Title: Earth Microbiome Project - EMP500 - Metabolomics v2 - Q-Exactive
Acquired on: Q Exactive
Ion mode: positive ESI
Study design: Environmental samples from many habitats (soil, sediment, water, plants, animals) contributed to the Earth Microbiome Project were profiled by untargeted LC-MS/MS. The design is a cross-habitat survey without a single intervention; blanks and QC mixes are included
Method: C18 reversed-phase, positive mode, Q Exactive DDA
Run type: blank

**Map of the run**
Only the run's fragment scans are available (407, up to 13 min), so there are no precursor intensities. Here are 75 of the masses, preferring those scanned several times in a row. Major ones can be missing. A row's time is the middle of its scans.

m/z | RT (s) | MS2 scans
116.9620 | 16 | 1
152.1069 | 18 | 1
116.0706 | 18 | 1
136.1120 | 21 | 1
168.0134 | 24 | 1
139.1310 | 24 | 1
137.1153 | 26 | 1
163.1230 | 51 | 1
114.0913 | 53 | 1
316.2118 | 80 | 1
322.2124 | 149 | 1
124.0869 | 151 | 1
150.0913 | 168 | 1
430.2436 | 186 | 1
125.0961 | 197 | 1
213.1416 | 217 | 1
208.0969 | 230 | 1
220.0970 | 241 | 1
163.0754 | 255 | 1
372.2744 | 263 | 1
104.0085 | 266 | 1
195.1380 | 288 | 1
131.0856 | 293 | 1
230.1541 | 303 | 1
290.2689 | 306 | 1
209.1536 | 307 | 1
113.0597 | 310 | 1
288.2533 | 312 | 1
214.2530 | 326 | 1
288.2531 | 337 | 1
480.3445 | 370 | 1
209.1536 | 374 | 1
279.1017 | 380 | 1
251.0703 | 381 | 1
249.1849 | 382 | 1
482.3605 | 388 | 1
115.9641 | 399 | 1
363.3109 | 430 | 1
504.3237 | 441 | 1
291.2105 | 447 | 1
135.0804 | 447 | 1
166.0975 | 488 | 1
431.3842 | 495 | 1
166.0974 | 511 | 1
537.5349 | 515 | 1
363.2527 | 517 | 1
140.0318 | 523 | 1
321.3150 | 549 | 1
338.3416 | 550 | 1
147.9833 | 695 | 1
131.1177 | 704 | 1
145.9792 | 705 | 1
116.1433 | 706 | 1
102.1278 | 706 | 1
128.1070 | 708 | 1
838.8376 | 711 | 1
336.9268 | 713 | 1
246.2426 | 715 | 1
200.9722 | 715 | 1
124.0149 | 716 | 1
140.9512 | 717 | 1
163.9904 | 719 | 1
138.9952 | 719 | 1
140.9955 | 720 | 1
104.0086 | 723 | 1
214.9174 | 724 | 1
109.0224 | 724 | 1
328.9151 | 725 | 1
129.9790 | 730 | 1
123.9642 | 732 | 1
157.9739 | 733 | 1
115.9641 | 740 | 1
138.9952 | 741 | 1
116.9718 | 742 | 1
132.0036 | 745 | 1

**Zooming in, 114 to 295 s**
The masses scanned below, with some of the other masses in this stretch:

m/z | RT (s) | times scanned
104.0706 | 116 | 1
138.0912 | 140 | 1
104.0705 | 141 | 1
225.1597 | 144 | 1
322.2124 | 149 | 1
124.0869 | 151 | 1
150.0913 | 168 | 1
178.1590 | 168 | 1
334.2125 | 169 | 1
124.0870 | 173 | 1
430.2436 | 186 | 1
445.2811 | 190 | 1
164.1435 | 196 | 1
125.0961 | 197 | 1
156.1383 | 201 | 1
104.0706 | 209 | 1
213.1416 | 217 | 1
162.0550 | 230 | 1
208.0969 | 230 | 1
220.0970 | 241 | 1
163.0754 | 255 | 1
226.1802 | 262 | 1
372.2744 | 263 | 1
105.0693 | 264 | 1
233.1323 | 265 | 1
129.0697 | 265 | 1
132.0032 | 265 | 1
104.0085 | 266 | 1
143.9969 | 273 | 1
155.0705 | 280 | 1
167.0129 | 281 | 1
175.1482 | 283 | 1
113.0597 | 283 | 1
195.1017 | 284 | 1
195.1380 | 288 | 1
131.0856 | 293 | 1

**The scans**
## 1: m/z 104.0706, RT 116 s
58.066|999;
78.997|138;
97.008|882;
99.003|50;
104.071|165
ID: Likely formula C4H9NO2 ([M+H]+, ion C4H10NO2+).

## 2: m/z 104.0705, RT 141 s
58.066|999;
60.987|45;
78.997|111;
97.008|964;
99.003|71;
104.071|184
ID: Likely formula C4H9NO2 ([M+H]+, ion C4H10NO2+).

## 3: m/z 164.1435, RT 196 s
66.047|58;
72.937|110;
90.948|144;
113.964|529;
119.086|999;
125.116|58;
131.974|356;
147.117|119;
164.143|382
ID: Ion formula C11H18N+; adduct and structure open.

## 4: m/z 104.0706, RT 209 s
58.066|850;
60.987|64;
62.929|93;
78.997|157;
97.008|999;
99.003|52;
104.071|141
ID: Likely formula C4H9NO2 ([M+H]+, ion C4H10NO2+). Some main peaks are unassigned, so the spectrum may be mixed.

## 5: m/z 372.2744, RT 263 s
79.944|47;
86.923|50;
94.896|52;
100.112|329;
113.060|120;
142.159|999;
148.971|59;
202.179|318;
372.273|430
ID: Tentative composition C20H38NO5+. Estimated probability 0.66.
Peaks:
  100.112 C6H14N+
  113.060 C6H9O2+
  142.159 C9H20N+
  202.179 C11H24NO2+
  372.273 precursor

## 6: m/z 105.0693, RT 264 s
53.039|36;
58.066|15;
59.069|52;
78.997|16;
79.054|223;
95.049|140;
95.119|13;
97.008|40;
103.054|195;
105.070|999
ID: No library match. No confident formula. By mass alone: 103.054 C8H7+, 79.054 C6H7+, 53.039 C4H5+.

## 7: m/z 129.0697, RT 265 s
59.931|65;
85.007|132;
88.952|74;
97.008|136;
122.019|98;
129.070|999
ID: Tentative composition C10H9+. Another ion of the same compound would help confirm this.

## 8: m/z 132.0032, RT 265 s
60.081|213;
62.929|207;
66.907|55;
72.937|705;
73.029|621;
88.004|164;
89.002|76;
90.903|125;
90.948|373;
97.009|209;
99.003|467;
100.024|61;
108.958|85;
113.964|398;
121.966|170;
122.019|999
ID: Reads as magnesium adduct ion (MgC4H5O2Na+). This scan alone may not settle the call. Estimated probability 0.90.

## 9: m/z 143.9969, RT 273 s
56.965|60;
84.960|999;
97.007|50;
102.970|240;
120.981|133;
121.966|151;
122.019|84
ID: Reads as inorganic or metal-containing ion. Estimated probability 0.80.

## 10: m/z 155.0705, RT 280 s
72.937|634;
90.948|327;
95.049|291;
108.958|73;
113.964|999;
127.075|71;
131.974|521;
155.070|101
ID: Ion formula C8H11O3+; adduct and structure open. Some main peaks are unassigned, so the spectrum may be mixed.

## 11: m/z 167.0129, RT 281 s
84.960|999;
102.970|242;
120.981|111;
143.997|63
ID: Reads as inorganic or metal-containing ion. Estimated probability 0.80.

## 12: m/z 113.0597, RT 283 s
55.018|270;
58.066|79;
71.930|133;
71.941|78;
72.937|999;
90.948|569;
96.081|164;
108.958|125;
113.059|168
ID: Ion formula C6H9O2+; adduct and structure open. This scan alone may not settle the call. Some main peaks are unassigned, so the spectrum may be mixed.

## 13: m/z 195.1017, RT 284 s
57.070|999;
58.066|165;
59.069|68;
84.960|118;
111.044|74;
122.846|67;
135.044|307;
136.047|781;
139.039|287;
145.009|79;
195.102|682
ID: Tentative composition C11H15O3+. Estimated probability 0.50.
Peaks:
  57.070 C4H9+
  111.044 C6H7O2+
  135.044 C8H7O2+
  139.039 C7H7O3+
  195.102 precursor

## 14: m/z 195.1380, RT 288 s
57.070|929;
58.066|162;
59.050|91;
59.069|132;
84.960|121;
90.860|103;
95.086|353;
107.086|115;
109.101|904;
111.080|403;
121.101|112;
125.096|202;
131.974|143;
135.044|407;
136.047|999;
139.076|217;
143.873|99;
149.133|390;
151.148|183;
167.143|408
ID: Ion formula C12H19O2+; adduct and structure open. Estimated probability 1.00.
Peaks:
  57.070 C4H9+
  59.050 C3H7O+
  95.086 C7H11+
  107.086 C8H11+
  109.101 C8H13+
  111.080 C7H11O+
  121.101 C9H13+
  125.096 C8H13O+
  139.076 C8H11O2+
  149.133 C11H17+
  151.148 C11H19+
  167.143 C11H19O+

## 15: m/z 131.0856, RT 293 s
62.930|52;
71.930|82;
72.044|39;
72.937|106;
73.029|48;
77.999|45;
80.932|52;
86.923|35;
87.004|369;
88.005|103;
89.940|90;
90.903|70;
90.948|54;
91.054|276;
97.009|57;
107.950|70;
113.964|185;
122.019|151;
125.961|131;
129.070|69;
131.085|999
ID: Tentative composition C10H11+.

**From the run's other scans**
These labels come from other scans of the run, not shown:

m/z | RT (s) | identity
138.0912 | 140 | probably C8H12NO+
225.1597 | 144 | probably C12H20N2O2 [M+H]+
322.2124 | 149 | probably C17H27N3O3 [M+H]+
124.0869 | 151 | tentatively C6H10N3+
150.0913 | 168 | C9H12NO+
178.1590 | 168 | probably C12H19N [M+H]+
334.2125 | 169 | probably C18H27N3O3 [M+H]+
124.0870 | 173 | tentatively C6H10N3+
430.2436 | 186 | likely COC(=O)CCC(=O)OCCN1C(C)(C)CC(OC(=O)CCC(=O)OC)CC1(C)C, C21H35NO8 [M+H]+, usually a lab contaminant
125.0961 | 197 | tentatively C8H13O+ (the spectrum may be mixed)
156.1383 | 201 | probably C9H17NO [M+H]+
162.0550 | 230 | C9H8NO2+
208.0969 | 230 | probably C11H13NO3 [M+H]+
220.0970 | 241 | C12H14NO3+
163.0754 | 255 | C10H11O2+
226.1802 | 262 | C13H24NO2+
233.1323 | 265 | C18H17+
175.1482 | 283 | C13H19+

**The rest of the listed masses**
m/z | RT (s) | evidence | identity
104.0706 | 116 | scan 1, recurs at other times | probably C4H9NO2 [M+H]+ (perhaps background, or a peak's tail)
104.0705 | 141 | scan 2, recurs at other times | probably C4H9NO2 [M+H]+ (perhaps background, or a peak's tail)
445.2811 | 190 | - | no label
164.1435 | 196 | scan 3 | probably C11H18N+
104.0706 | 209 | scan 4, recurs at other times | probably C4H9NO2 [M+H]+ (the spectrum may be mixed) (perhaps background, or a peak's tail)
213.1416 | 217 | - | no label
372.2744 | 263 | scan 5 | tentatively C20H38NO5+
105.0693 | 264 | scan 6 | no label
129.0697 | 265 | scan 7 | tentatively C10H9+
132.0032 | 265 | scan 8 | probably a magnesium adduct ion
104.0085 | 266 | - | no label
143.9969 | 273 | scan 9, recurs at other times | probably an inorganic or metal-containing ion (perhaps background, or a peak's tail)
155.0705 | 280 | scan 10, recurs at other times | probably C8H11O3+ (the spectrum may be mixed) (perhaps background, or a peak's tail)
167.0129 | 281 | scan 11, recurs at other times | probably an inorganic or metal-containing ion (perhaps background, or a peak's tail)
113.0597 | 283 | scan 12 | probably C6H9O2+ (the spectrum may be mixed)
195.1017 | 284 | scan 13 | tentatively C11H15O3+
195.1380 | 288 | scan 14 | C12H19O2+
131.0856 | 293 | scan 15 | tentatively C10H11+